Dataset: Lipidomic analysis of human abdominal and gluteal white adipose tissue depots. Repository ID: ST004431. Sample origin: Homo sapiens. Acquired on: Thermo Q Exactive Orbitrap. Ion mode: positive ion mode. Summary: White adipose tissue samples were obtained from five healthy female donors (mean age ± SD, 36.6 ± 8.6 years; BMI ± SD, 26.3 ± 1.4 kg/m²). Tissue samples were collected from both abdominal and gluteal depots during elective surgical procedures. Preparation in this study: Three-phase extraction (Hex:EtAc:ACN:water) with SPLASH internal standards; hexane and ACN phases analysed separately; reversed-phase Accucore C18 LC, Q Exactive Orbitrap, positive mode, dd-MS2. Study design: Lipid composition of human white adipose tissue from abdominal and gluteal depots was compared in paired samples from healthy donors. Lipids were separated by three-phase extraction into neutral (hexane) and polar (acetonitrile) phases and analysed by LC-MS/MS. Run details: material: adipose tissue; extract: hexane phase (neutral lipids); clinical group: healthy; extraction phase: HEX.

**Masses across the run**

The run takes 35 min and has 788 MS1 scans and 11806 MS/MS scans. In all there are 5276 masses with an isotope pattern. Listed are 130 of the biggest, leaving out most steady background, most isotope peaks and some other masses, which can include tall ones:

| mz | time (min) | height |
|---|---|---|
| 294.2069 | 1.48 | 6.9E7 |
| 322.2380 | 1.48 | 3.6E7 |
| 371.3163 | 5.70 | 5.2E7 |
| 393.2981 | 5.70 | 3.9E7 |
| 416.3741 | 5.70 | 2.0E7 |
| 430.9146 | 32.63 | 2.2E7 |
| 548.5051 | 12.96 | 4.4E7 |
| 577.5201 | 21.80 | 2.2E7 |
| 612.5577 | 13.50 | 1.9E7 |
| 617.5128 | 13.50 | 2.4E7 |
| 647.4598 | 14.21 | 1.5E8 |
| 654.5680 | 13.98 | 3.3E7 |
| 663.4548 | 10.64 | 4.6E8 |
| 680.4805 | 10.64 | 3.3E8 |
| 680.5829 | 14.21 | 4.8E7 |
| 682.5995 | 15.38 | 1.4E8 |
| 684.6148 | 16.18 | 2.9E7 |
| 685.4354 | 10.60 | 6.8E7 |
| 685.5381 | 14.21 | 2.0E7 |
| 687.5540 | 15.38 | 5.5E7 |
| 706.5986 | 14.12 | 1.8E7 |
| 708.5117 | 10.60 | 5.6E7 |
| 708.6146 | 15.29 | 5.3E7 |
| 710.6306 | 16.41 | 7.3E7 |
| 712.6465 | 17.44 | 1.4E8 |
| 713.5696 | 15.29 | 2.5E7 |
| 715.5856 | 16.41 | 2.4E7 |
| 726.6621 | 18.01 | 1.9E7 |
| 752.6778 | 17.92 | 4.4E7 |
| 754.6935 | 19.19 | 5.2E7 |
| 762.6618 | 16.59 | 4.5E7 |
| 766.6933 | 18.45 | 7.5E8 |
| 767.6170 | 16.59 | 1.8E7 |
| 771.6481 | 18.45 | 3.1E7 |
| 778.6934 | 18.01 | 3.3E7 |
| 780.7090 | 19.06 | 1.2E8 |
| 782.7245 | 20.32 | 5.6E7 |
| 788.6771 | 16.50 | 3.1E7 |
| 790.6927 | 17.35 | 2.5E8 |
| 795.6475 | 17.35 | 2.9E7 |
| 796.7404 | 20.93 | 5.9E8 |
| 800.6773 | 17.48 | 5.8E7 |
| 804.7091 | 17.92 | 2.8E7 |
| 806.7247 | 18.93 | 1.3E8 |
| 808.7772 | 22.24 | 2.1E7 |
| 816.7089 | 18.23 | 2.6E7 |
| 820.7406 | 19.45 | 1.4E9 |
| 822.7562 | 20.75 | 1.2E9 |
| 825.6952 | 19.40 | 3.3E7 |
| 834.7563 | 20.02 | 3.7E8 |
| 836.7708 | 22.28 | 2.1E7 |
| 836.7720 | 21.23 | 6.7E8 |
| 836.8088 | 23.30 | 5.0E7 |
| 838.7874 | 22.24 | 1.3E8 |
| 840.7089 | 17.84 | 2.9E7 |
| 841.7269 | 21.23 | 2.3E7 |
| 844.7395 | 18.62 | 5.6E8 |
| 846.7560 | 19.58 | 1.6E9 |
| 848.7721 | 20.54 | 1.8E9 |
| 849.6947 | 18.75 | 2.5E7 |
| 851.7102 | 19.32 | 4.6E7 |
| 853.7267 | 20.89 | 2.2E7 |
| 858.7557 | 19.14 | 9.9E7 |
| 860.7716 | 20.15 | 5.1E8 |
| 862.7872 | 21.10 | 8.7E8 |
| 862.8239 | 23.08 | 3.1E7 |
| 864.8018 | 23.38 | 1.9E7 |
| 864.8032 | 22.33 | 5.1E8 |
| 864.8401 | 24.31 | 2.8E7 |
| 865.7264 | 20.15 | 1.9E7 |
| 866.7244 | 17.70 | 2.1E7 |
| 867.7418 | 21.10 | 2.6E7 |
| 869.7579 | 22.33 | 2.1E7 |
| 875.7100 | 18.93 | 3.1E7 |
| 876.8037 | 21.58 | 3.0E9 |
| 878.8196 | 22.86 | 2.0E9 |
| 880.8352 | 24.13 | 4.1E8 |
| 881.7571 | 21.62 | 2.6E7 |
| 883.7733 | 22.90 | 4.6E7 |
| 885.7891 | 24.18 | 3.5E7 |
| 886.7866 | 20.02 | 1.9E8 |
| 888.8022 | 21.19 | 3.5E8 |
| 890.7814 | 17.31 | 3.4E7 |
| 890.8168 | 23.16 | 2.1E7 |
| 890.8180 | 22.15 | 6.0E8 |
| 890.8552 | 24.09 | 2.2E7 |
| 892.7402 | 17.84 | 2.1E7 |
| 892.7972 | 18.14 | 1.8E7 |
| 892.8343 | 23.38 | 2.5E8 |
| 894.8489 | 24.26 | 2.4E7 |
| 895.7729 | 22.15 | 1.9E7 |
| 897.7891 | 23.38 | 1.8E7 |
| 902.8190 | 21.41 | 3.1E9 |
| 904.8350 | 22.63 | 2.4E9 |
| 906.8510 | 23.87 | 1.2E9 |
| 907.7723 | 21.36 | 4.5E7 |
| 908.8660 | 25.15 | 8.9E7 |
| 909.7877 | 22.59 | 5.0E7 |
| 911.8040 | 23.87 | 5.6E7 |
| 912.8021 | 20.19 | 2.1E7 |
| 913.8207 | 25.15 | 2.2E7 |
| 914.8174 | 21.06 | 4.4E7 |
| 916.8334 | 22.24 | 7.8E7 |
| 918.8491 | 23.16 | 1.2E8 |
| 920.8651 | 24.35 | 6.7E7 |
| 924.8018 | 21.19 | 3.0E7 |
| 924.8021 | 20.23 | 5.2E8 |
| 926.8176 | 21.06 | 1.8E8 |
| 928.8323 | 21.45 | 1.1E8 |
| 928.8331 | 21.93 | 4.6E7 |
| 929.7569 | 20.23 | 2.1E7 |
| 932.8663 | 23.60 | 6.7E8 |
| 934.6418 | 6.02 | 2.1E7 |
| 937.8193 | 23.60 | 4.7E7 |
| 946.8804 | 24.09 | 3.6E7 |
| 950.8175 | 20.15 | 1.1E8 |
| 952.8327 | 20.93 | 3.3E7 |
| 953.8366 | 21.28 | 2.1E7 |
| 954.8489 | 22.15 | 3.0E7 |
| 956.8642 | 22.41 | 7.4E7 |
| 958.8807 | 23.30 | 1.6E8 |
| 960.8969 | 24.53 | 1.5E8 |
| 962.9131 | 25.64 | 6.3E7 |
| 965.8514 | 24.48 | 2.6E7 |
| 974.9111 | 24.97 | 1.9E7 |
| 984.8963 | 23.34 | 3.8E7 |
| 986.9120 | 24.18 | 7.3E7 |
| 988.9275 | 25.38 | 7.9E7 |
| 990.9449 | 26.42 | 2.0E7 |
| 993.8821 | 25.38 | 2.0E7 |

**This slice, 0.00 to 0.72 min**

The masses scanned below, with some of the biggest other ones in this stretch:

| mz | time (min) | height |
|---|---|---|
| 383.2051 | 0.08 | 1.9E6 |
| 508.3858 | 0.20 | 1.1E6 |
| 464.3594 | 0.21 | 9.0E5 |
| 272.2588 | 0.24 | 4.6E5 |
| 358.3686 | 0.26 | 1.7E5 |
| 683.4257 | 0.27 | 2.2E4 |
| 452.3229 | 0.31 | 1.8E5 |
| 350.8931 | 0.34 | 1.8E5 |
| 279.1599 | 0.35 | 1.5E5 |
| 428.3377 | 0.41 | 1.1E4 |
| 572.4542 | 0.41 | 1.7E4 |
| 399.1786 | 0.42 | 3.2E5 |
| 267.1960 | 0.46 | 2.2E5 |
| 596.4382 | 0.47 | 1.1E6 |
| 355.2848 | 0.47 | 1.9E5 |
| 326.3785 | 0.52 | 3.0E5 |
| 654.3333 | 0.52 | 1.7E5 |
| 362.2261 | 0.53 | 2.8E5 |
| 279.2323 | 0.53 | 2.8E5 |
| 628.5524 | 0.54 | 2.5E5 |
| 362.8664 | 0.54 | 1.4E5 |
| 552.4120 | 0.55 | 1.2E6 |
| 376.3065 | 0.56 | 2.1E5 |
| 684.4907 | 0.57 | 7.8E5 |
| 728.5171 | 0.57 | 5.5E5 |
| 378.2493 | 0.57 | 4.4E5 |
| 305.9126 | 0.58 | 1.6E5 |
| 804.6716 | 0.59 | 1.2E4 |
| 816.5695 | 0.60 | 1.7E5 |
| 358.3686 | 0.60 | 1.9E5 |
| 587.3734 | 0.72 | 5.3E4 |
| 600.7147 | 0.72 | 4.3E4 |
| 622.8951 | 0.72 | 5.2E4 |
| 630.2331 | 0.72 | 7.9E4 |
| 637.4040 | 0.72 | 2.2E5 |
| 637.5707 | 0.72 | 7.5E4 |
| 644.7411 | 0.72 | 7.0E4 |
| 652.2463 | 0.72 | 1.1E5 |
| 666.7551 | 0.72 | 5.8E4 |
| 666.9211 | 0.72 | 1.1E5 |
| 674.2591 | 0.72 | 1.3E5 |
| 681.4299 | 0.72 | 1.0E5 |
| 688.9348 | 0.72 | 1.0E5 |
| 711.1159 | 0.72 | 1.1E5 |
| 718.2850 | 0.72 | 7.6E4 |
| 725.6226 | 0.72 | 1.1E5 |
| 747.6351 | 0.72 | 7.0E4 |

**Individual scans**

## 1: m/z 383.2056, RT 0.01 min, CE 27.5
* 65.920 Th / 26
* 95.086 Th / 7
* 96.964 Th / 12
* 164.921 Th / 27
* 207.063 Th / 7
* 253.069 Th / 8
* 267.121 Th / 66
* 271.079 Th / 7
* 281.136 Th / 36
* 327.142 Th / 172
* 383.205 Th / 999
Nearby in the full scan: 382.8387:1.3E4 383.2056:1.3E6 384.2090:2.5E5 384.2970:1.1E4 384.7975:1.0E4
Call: [M+Na]+ of C18H32O7, probably Tributyl citrate, CCCCOC(=O)CC(O)(CC(=O)OCCCC)C(=O)OCCCC. Class: Carboxylic acids and derivatives.
Possible structures for C18H32O7 [M+Na]+ (probability):
Tributyl citrate, CCCCOC(=O)CC(O)(CC(=O)OCCCC)C(=O)OCCCC: 87%
tris(2-methylpropyl) 2-hydroxypropane-1,2,3-tricarboxylate, CC(C)COC(=O)CC(O)(CC(=O)OCC(C)C)C(=O)OCC(C)C: 6%
not listed: 7%
Peak assignments:
95.086 C7H11+
207.063 C9H12NaO4+
253.069 C10H14NaO6+
267.121 C12H20NaO5+
271.079 C10H16NaO7+
281.136 C13H22NaO5+
327.142 C14H24NaO7+ (C4H8 lost)
383.205 precursor

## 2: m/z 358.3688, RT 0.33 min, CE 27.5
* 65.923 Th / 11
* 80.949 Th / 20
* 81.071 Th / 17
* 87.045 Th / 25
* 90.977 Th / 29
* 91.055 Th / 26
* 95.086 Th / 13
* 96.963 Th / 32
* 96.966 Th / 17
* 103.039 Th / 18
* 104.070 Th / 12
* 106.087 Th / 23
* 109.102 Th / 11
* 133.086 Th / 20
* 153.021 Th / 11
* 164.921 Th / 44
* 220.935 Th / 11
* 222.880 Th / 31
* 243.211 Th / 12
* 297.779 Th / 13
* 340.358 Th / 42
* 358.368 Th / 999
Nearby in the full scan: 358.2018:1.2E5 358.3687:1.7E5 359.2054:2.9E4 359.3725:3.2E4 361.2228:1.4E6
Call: Composition C22H48NO2+; not identified further. The spectrum may be mixed.

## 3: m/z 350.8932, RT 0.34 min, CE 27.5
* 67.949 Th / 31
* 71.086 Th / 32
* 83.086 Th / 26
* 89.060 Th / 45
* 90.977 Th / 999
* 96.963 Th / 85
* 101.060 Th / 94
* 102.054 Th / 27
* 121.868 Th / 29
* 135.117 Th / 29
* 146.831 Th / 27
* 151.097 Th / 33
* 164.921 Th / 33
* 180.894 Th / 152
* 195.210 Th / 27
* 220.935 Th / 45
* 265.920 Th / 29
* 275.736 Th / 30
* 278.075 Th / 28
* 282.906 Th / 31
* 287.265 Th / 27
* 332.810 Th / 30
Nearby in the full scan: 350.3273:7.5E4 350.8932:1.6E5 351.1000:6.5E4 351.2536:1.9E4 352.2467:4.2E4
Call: Likely inorganic or metal-containing ion.

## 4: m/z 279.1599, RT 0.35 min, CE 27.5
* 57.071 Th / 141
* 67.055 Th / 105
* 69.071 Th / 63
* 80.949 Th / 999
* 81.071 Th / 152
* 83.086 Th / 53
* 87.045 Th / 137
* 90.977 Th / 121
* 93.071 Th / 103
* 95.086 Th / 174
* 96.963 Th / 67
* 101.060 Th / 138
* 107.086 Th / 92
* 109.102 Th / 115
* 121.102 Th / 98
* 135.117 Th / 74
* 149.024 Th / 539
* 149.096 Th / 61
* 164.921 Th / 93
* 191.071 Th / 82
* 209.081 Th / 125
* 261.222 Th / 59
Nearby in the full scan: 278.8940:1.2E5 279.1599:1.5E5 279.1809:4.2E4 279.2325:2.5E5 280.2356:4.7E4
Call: Ion formula probably C16H23O4+. The spectrum may be mixed.
Possible structures for C16H22O4 [M+H]+ (probability):
Octyl hydrogen phthalate, CCCCCCCCOC(=O)c1ccccc1C(=O)O: 7%
MEHP, CCCCC(CC)COC(=O)c1ccccc1C(=O)O: 5%
Dibutyl phthalate, CCCCOC(=O)c1ccccc1C(=O)OCCCC: 4%
not listed: 84%
Peak assignments:
57.071 C4H9+
67.055 C5H7+
69.071 C5H9+
81.071 C6H9+
83.086 C6H11+
87.045 C4H7O2+
93.071 C7H9+
95.086 C7H11+
101.060 C5H9O2+
107.086 C8H11+
109.102 C8H13+
149.024 C8H5O3+
149.096 C10H13O+
191.071 C11H11O3+ (C5H12O lost)
209.081 C11H13O4+ (C5H10 lost)

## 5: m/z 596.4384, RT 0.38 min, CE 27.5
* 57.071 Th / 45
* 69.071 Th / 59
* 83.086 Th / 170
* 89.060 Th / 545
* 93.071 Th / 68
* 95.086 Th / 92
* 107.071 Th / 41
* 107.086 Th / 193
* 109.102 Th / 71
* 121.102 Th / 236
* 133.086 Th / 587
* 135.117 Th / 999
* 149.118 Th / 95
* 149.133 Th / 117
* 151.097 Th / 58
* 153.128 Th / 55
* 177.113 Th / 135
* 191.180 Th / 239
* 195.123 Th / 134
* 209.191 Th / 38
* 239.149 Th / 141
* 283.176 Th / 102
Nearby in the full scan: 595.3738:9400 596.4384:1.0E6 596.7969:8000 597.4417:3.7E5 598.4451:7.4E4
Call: Ion formula probably C30H62NO10+.
Peak assignments:
57.071 C4H9+
69.071 C5H9+
83.086 C6H11+
89.060 C4H9O2+
93.071 C7H9+
95.086 C7H11+
107.071 C4H11O3+
107.086 C8H11+
109.102 C8H13+
133.086 C6H13O3+
149.118 C7H17O3+
149.133 C11H17+
151.097 C6H15O4+
153.128 C10H17O+
177.113 C8H17O4+
191.180 C14H23+
195.123 C8H19O5+
283.176 C12H27O7+

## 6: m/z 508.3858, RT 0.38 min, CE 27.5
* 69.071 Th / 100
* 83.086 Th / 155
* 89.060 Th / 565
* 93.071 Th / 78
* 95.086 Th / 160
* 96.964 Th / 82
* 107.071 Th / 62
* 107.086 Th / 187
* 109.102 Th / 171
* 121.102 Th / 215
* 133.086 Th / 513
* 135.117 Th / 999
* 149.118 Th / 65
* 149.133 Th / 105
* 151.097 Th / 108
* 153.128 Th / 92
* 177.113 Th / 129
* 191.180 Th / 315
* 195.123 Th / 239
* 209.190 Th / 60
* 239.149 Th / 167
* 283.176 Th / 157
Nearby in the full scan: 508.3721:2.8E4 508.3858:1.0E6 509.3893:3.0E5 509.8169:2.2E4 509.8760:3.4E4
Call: Likely formula C26H50O8 ([M+NH4]+, ion C26H54NO8+).
Peak assignments:
69.071 C5H9+
83.086 C6H11+
89.060 C4H9O2+
93.071 C7H9+
95.086 C7H11+
107.071 C4H11O3+
107.086 C8H11+
109.102 C8H13+
133.086 C6H13O3+
149.118 C7H17O3+
149.133 C11H17+
151.097 C6H15O4+
153.128 C10H17O+
177.113 C8H17O4+
191.180 C14H23+
195.123 C8H19O5+
209.190 C14H25O+
239.149 C10H23O6+
283.176 C12H27O7+

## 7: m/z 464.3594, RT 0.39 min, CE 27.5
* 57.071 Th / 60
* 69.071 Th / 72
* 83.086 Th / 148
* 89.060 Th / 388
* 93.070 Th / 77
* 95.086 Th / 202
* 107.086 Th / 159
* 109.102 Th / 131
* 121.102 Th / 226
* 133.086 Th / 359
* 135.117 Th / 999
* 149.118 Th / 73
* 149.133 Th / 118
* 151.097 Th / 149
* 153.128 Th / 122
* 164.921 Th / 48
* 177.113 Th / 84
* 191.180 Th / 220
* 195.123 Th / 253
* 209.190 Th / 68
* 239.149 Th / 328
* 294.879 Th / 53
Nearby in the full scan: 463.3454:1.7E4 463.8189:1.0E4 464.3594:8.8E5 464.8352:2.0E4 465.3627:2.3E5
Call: Ion formula probably C24H50NO7+. This spectrum alone may not be enough to confirm it.
Possible structures for C24H46O7 [M+NH4]+ (probability):
Tetraethylene glycol di(2-ethylhexanoate), CCCCC(CC)C(=O)OCCOCCOCCOCCOC(=O)C(CC)CCCC: 48%
2-[2-[2-(2-octanoyloxyethoxy)ethoxy]ethoxy]ethyl octanoate, CCCCCCCC(=O)OCCOCCOCCOCCOC(=O)CCCCCCC: 3%
not listed: 49%
Peak assignments:
57.071 C4H9+
69.071 C5H9+
83.086 C6H11+
93.070 C7H9+
95.086 C7H11+
107.086 C8H11+
109.102 C8H13+
149.118 C7H17O3+
149.133 C11H17+
151.097 C6H15O4+
153.128 C10H17O+
191.180 C14H23+
195.123 C8H19O5+
209.190 C14H25O+
239.149 C10H23O6+

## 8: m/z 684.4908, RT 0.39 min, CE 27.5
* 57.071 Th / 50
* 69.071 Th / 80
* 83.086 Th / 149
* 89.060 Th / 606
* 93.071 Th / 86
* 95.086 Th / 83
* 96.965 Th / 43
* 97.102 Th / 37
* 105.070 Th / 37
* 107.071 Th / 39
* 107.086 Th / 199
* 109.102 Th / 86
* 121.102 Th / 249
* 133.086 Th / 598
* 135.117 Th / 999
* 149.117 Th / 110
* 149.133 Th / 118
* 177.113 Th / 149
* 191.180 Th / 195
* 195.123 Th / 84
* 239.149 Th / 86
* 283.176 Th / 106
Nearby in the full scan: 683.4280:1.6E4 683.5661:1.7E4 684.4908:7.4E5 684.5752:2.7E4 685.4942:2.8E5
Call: Likely formula C34H66O12 ([M+NH4]+, ion C34H70NO12+).
Possible structures for C34H66O12 [M+NH4]+ (probability):
CC(C)CC(C)(C#CC(C)(CC(C)C)OCCOCCOCCOCCOCCO)OCCOCCOCCOCCOCCO: 35%
not listed: 65%
Peak assignments:
57.071 C4H9+
69.071 C5H9+
83.086 C6H11+
89.060 C4H9O2+
93.071 C7H9+
95.086 C7H11+
107.086 C8H11+
109.102 C8H13+
133.086 C6H13O3+
149.117 C7H17O3+
149.133 C11H17+
177.113 C8H17O4+
191.180 C14H23+
195.123 C8H19O5+
239.149 C10H23O6+
283.176 C12H27O7+

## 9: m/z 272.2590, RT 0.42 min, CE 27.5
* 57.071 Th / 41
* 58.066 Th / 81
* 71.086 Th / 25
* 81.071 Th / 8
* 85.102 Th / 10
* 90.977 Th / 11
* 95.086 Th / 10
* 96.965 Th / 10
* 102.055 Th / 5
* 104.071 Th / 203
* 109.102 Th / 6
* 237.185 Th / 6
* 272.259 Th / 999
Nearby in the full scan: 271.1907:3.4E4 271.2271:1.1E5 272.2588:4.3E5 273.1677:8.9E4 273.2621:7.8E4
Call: Tentatively 2-(Dodecyldimethylammonio)acetate, CCCCCCCCCCCC[N+](C)(C)CC(=O)[O-] or a related isomer (C16H33NO2, [M+H]+).
Peak assignments:
57.071 C4H9+
58.066 C3H8N+
71.086 C5H11+
85.102 C6H13+
95.086 C7H11+
104.071 C4H10NO2+
272.259 precursor

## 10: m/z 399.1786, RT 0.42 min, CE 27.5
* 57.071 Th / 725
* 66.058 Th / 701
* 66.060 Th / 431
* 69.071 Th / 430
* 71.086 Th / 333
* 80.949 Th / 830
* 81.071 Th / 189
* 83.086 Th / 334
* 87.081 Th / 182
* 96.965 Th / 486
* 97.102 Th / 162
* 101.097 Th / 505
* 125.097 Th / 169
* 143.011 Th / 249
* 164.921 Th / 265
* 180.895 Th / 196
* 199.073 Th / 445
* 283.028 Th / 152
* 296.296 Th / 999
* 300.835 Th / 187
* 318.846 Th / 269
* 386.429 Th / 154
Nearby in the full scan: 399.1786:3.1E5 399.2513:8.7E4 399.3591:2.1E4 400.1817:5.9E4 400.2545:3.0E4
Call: Composition C18H32KO7+; not identified further. This ion alone may not settle the call. Some main peaks are unassigned, so the spectrum may be mixed.

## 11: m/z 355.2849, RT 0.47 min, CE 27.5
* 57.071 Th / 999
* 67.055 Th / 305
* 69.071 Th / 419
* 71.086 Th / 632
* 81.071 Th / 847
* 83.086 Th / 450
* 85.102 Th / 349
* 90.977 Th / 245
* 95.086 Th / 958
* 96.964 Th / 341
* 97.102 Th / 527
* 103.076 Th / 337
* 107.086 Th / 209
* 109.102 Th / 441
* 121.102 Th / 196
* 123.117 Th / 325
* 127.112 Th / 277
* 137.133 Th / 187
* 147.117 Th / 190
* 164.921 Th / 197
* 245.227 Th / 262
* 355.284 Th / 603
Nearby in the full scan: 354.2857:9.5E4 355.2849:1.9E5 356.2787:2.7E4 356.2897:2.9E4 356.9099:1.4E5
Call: Ranked ion formulas (unconfirmed): C21H39O4+ 0.87. Top candidate: [M+H]+ of C21H38O4. Assuming C21H39O4+: assigned product ions: 245.227 C18H29+, 147.117 C11H15+, 137.133 C10H17+, 127.112 C8H15O+, 109.102 C8H13+, 107.086 C8H11+, 103.076 C5H11O2+, 97.102 C7H13+, 95.086 C7H11+, 85.102 C6H13+, 83.086 C6H11+, 81.071 C6H9+, 71.086 C5H11+, 69.071 C5H9+, 67.055 C5H7+, 57.071 C4H9+. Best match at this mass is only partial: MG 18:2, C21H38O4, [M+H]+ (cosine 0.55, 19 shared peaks).

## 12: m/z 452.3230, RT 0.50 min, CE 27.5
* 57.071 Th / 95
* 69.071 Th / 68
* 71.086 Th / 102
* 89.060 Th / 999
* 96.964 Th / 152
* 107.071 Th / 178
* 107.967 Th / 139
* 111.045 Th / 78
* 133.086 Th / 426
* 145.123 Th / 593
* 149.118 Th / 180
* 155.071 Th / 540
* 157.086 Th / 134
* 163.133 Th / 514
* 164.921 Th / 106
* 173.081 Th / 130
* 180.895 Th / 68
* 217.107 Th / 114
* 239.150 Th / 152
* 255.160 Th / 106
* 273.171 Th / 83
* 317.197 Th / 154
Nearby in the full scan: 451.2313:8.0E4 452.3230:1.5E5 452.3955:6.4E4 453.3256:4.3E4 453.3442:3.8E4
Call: [M+NH4]+ of C22H42O8, probably Bis[2-(2-butoxyethoxy)ethyl] hexandioate, CCCCOCCOCCOC(=O)CCCCC(=O)OCCOCCOCCCC.
Possible structures for C22H42O8 [M+NH4]+ (probability):
Bis[2-(2-butoxyethoxy)ethyl] hexandioate, CCCCOCCOCCOC(=O)CCCCC(=O)OCCOCCOCCCC: 71%
not listed: 29%
Peak assignments:
57.071 C4H9+
69.071 C5H9+
71.086 C5H11+
89.060 C4H9O2+
107.071 C4H11O3+
111.045 C6H7O2+
133.086 C6H13O3+
145.123 C8H17O2+
149.118 C7H17O3+
155.071 C8H11O3+
157.086 C8H13O3+
163.133 C8H19O3+
173.081 C8H13O4+
217.107 C10H17O5+
239.150 C10H23O6+

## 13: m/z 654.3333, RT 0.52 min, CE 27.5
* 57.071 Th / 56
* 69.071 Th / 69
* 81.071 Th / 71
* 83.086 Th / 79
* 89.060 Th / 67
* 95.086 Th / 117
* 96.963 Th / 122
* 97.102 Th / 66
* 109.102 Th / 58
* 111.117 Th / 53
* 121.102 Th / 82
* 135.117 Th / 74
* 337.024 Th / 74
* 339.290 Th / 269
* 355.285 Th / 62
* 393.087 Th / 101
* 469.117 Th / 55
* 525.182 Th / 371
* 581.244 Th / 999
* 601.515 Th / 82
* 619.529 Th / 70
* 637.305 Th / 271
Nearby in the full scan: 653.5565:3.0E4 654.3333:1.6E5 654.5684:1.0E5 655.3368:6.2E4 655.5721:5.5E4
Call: Ion formula probably C33H54NO8P2+. This spectrum alone may not be enough to confirm it.
Possible structures for C33H50O8P2 [M+NH4]+ (probability):
CC(C)(C)c1ccc(OP2(=O)OCC3(CO2)COP(=O)(Oc2ccc(C(C)(C)C)cc2C(C)(C)C)OC3)c(C(C)(C)C)c1: 34%
not listed: 66%
Peak assignments:
57.071 C4H9+
69.071 C5H9+
81.071 C6H9+
83.086 C6H11+
95.086 C7H11+
97.102 C7H13+
109.102 C8H13+
111.117 C8H15+
337.024 C11H15O8P2+
339.290 C21H39O3+
355.285 C21H39O4+
393.087 C15H23O8P2+
525.182 C25H35O8P2+
581.244 C29H43O8P2+ (C4H11N lost)

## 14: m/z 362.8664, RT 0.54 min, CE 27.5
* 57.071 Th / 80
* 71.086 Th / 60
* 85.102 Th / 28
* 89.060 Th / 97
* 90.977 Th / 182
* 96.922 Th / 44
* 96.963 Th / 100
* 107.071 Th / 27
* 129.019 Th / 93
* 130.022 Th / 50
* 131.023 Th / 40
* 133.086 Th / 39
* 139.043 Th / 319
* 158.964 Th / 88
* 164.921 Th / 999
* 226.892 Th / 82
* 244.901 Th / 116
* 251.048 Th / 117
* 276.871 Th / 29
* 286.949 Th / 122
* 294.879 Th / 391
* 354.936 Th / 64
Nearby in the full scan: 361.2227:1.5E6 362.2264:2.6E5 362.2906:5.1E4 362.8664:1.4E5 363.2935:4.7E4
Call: Likely inorganic or metal-containing ion. A better scan would help confirm this. The spectrum may be mixed.

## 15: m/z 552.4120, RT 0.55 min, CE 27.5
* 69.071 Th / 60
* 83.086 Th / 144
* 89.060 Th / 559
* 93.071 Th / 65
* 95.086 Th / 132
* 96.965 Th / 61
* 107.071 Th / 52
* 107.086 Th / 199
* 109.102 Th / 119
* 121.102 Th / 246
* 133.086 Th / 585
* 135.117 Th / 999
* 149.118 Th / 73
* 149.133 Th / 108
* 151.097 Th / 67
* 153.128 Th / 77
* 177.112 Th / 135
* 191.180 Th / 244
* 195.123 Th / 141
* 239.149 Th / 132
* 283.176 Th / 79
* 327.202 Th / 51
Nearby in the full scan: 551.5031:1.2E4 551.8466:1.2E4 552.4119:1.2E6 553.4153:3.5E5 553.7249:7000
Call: Ion formula probably C28H58NO9+.
Peak assignments:
69.071 C5H9+
83.086 C6H11+
89.060 C4H9O2+
93.071 C7H9+
95.086 C7H11+
107.071 C4H11O3+
107.086 C8H11+
109.102 C8H13+
133.086 C6H13O3+
149.118 C7H17O3+
149.133 C11H17+
151.097 C6H15O4+
153.128 C10H17O+
177.112 C8H17O4+
191.180 C14H23+
195.123 C8H19O5+
239.149 C10H23O6+
283.176 C12H27O7+
327.202 C14H31O8+

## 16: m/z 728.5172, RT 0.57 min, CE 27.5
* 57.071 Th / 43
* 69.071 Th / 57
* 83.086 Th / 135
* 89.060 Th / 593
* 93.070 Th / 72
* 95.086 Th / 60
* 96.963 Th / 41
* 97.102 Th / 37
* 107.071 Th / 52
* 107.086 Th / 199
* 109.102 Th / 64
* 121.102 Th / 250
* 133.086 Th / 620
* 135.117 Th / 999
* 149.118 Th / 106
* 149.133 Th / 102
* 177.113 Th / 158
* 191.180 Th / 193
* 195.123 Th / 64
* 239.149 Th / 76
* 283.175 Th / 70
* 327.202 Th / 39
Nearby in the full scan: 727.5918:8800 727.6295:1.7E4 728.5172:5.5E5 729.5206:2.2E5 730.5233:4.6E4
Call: Ion formula probably C36H74NO13+. This spectrum alone may not be enough to confirm it.
Possible structures for C36H70O13 [M+NH4]+ (probability):
CCCCCCCCCC(=O)OCCOCCOCCOCCOCCOCCOCCOCCOCCOCCOC(=O)CCCCC: 12%
CCCCC(CC)C(=O)OCCOCCOCCOCCOCCOCCOCCOCCOCCOCCOC(=O)C(CC)CCCC: 8%
CCCCCCCC(=O)OCCOCCOCCOCCOCCOCCOCCOCCOCCOCCOC(=O)C(CC)CCCC: 4%
not listed: 76%
Peak assignments:
57.071 C4H9+
69.071 C5H9+
83.086 C6H11+
89.060 C4H9O2+
93.070 C7H9+
95.086 C7H11+
107.071 C4H11O3+
107.086 C8H11+
109.102 C8H13+
133.086 C6H13O3+
149.118 C7H17O3+
149.133 C11H17+
177.113 C8H17O4+
191.180 C14H23+
195.123 C8H19O5+

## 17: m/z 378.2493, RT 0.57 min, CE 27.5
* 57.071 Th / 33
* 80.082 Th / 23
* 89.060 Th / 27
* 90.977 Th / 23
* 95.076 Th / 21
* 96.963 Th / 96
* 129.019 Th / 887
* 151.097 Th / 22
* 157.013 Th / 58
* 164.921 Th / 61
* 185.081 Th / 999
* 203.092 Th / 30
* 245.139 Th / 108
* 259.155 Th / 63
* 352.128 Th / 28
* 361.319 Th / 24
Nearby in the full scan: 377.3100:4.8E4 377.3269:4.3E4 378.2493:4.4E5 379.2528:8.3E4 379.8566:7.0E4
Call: [M+NH4]+ of C18H32O7, probably Tributyl citrate, CCCCOC(=O)CC(O)(CC(=O)OCCCC)C(=O)OCCCC.
Possible structures for C18H32O7 [M+NH4]+ (probability):
Tributyl citrate, CCCCOC(=O)CC(O)(CC(=O)OCCCC)C(=O)OCCCC: 73%
tris(2-methylpropyl) 2-hydroxypropane-1,2,3-tricarboxylate, CC(C)COC(=O)CC(O)(CC(=O)OCC(C)C)C(=O)OCC(C)C: 5%
dibutyl 2-(1-butylperoxyethenyl)-2-hydroxybutanedioate, C=C(OOCCCC)C(O)(CC(=O)OCCCC)C(=O)OCCCC: 3%
not listed: 19%
Peak assignments:
129.019 C5H5O4+
157.013 C6H5O5+
185.081 C9H13O4+
245.139 C12H21O5+
259.155 C13H23O5+

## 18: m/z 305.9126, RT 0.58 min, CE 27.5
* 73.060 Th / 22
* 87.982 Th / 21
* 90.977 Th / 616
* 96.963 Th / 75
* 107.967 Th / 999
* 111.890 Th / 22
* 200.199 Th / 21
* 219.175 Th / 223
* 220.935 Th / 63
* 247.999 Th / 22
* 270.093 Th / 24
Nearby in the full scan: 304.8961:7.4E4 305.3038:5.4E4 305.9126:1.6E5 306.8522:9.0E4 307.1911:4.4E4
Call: Likely inorganic or metal-containing ion.

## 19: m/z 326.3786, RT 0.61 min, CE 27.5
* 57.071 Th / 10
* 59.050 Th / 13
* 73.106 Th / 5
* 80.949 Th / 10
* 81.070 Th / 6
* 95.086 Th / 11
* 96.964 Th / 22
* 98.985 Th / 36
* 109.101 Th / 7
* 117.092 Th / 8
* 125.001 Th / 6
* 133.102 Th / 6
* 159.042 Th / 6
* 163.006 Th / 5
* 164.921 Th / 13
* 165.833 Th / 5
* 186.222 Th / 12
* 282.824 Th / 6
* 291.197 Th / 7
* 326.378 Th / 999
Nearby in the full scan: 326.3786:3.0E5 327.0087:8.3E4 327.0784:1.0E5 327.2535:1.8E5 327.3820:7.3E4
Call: Ion formula probably C22H48N+.

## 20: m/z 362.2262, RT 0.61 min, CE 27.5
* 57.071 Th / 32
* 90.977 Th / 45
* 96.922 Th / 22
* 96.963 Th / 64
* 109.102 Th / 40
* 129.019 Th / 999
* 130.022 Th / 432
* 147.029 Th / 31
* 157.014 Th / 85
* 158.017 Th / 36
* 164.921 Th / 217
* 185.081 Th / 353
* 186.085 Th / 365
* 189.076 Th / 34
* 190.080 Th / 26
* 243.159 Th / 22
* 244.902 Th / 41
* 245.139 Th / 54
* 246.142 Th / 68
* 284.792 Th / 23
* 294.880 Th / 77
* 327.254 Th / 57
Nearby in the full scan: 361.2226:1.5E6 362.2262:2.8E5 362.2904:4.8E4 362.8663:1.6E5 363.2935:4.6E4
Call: [M+H]+ of C18H32O7, probably Tributyl citrate, CCCCOC(=O)CC(O)(CC(=O)OCCCC)C(=O)OCCCC. The selected precursor is its M+1 isotope peak.

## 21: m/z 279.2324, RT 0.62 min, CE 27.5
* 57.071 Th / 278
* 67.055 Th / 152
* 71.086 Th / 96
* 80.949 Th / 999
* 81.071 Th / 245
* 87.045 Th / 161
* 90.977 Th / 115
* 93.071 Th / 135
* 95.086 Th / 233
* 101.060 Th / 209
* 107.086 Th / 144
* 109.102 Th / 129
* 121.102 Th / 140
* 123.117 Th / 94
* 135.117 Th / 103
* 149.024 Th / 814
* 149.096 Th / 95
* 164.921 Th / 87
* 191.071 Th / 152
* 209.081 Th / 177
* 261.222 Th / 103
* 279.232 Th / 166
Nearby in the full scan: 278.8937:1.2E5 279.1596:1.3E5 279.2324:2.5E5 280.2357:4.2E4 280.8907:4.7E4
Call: Ion formula probably C18H31O2+. A better scan would help confirm this. The spectrum may be mixed.

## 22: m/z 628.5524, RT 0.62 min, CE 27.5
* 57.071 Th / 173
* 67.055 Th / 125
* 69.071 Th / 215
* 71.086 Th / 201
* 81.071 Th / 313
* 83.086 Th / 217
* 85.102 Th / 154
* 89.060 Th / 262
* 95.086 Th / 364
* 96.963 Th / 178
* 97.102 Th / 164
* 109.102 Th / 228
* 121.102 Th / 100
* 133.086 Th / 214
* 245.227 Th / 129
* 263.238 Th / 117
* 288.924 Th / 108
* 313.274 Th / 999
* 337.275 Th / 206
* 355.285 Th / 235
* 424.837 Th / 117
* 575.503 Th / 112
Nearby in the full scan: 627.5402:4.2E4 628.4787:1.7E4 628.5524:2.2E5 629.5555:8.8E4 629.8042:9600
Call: Composition C37H74NO6+; not identified further.
Peak assignments:
57.071 C4H9+
67.055 C5H7+
69.071 C5H9+
71.086 C5H11+
81.071 C6H9+
83.086 C6H11+
85.102 C6H13+
95.086 C7H11+
97.102 C7H13+
109.102 C8H13+
245.227 C18H29+
263.238 C18H31O+
337.275 C21H37O3+
355.285 C21H39O4+

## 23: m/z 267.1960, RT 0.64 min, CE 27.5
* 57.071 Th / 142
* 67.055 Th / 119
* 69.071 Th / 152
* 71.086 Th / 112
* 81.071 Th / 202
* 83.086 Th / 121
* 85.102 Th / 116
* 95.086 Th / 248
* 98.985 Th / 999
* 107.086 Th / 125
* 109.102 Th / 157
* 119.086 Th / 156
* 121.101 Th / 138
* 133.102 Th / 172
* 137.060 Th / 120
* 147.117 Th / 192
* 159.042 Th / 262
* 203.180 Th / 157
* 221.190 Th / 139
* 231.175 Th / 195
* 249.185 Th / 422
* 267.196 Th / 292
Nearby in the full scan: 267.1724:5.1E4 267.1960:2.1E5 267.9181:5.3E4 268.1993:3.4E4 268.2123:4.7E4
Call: Composition C16H27O3+; not identified further.
Peak assignments:
57.071 C4H9+
67.055 C5H7+
69.071 C5H9+
71.086 C5H11+
81.071 C6H9+
83.086 C6H11+
85.102 C6H13+
95.086 C7H11+
107.086 C8H11+
109.102 C8H13+
119.086 C9H11+
133.102 C10H13+
137.060 C8H9O2+
147.117 C11H15+
203.180 C15H23+ (CH2O2 + H2O lost)
221.190 C15H25O+ (CH2O2 lost)
231.175 C16H23O+ (2 H2O lost)
249.185 C16H25O2+ (H2O lost)
267.196 precursor

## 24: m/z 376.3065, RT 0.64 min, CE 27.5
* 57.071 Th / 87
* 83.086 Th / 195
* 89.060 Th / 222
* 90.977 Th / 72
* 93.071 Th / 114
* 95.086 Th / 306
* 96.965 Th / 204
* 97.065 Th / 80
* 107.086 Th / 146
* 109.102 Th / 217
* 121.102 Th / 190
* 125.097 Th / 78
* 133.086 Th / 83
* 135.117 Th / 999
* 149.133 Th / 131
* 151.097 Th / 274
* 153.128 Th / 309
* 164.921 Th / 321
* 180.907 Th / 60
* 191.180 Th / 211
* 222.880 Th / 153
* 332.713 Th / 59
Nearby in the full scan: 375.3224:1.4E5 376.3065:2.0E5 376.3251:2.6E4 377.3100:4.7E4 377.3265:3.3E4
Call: Ion formula probably C20H42NO5+.
Peak assignments:
57.071 C4H9+
83.086 C6H11+
93.071 C7H9+
95.086 C7H11+
97.065 C6H9O+
107.086 C8H11+
109.102 C8H13+
125.097 C8H13O+
149.133 C11H17+
151.097 C6H15O4+
153.128 C10H17O+
191.180 C14H23+

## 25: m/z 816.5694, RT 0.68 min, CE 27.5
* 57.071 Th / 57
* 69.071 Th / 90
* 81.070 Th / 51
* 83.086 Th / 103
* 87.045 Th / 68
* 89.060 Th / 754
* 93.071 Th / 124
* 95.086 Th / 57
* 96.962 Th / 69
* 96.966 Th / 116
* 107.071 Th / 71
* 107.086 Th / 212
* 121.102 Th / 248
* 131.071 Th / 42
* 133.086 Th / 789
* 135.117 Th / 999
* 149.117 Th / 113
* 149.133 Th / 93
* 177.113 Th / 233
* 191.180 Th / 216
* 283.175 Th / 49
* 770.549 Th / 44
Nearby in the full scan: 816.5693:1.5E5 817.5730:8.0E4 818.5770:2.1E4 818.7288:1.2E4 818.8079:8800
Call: Ion formula probably C40H82NO15+. This spectrum alone may not be enough to confirm it.
Possible structures for C40H78O15 [M+NH4]+ (probability):
CCCCCCCC(=O)OCCOCCOCCOCCOCCOCCOCCOCCOCCOCCOCCOCCOC(=O)CCCCCCC: 31%
CCCCCCCCCC(=O)OCCOCCOCCOCCOCCOCCOCCOCCOCCOCCOCCOCCOC(=O)CCCCC: 8%
CCCCC(CC)C(=O)OCCOCCOCCOCCOCCOCCOCCOCCOCCOCCOCCOCCOC(=O)C(CC)CCCC: 8%
CCCCCCCC(=O)OCCOCCOCCOCCOCCOCCOCCOCCOCCOCCOCCOCCOC(=O)C(CC)CCCC: 6%
not listed: 47%
Peak assignments:
57.071 C4H9+
69.071 C5H9+
81.070 C6H9+
83.086 C6H11+
87.045 C4H7O2+
89.060 C4H9O2+
93.071 C7H9+
95.086 C7H11+
107.071 C4H11O3+
107.086 C8H11+
131.071 C6H11O3+
133.086 C6H13O3+
149.117 C7H17O3+
149.133 C11H17+
177.113 C8H17O4+
191.180 C14H23+

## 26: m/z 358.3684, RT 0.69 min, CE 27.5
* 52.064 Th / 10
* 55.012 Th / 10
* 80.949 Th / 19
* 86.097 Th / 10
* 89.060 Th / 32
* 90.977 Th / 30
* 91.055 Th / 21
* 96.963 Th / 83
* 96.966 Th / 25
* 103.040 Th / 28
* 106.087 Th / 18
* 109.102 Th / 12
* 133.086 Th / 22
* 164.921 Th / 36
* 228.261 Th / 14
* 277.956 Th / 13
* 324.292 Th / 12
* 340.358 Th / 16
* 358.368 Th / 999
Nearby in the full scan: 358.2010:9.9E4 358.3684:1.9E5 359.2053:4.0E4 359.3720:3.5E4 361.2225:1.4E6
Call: Composition C22H48NO2+; not identified further. A better scan would help confirm this. The spectrum may be mixed.

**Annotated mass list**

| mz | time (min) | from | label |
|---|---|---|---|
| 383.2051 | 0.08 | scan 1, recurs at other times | likely Tributyl citrate, C18H32O7 [M+Na]+, usually a lab contaminant (perhaps background, or a peak's tail) |
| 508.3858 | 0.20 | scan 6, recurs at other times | probably C26H50O8 [M+NH4]+ (perhaps background, or a peak's tail) |
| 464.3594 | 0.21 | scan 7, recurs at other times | tentatively C24H50NO7+ (perhaps background, or a peak's tail) |
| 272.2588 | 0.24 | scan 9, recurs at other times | tentatively 2-(Dodecyldimethylammonio)acetate or an isomer, C16H33NO2 [M+H]+, usually a lab contaminant (perhaps background, or a peak's tail) |
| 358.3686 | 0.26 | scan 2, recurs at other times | probably C22H48NO2+ (the spectrum may be mixed) (perhaps background, or a peak's tail) |
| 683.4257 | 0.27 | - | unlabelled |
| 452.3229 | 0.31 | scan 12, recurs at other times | likely Bis[2-(2-butoxyethoxy)ethyl] hexandioate, C22H42O8 [M+NH4]+, usually a lab contaminant (perhaps background, or a peak's tail) |
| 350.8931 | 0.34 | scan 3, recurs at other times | probably an inorganic or metal-containing ion (perhaps background, or a peak's tail) |
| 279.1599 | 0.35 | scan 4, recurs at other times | tentatively C16H23O4+ (the spectrum may be mixed) (perhaps background, or a peak's tail) |
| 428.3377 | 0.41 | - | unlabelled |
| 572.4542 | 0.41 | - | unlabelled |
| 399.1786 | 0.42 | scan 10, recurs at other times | probably C18H32KO7+ (the spectrum may be mixed) (perhaps background, or a peak's tail) |
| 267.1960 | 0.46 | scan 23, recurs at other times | C16H27O3+ (perhaps background, or a peak's tail) |
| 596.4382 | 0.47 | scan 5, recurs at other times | tentatively C30H62NO10+ (perhaps background, or a peak's tail) |
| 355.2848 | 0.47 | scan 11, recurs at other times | unlabelled (perhaps background, or a peak's tail) |
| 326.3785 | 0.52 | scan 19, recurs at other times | tentatively C22H48N+ (perhaps background, or a peak's tail) |
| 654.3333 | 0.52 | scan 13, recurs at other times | tentatively C33H54NO8P2+ (perhaps background, or a peak's tail) |
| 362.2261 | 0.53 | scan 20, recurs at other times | perhaps an isotope peak of C18H33O7+ (perhaps background, or a peak's tail) |
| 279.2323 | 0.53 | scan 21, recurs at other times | tentatively C18H31O2+ (the spectrum may be mixed) (perhaps background, or a peak's tail) |
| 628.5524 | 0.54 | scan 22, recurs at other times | C37H74NO6+ (perhaps background, or a peak's tail) |
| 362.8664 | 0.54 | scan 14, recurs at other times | probably an inorganic or metal-containing ion (perhaps background, or a peak's tail) |
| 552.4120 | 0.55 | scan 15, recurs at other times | tentatively C28H58NO9+ (perhaps background, or a peak's tail) |
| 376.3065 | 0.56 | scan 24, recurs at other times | tentatively C20H42NO5+ (perhaps background, or a peak's tail) |
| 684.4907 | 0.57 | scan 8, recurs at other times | probably C34H66O12 [M+NH4]+ (perhaps background, or a peak's tail) |
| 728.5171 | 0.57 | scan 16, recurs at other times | tentatively C36H74NO13+ (perhaps background, or a peak's tail) |
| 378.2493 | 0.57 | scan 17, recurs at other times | likely Tributyl citrate, C18H32O7 [M+NH4]+, usually a lab contaminant (perhaps background, or a peak's tail) |
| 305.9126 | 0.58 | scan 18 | probably an inorganic or metal-containing ion |
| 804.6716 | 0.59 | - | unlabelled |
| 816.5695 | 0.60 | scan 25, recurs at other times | tentatively C40H82NO15+ (perhaps background, or a peak's tail) |
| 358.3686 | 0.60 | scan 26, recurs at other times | probably C22H48NO2+ (the spectrum may be mixed) (perhaps background, or a peak's tail) |
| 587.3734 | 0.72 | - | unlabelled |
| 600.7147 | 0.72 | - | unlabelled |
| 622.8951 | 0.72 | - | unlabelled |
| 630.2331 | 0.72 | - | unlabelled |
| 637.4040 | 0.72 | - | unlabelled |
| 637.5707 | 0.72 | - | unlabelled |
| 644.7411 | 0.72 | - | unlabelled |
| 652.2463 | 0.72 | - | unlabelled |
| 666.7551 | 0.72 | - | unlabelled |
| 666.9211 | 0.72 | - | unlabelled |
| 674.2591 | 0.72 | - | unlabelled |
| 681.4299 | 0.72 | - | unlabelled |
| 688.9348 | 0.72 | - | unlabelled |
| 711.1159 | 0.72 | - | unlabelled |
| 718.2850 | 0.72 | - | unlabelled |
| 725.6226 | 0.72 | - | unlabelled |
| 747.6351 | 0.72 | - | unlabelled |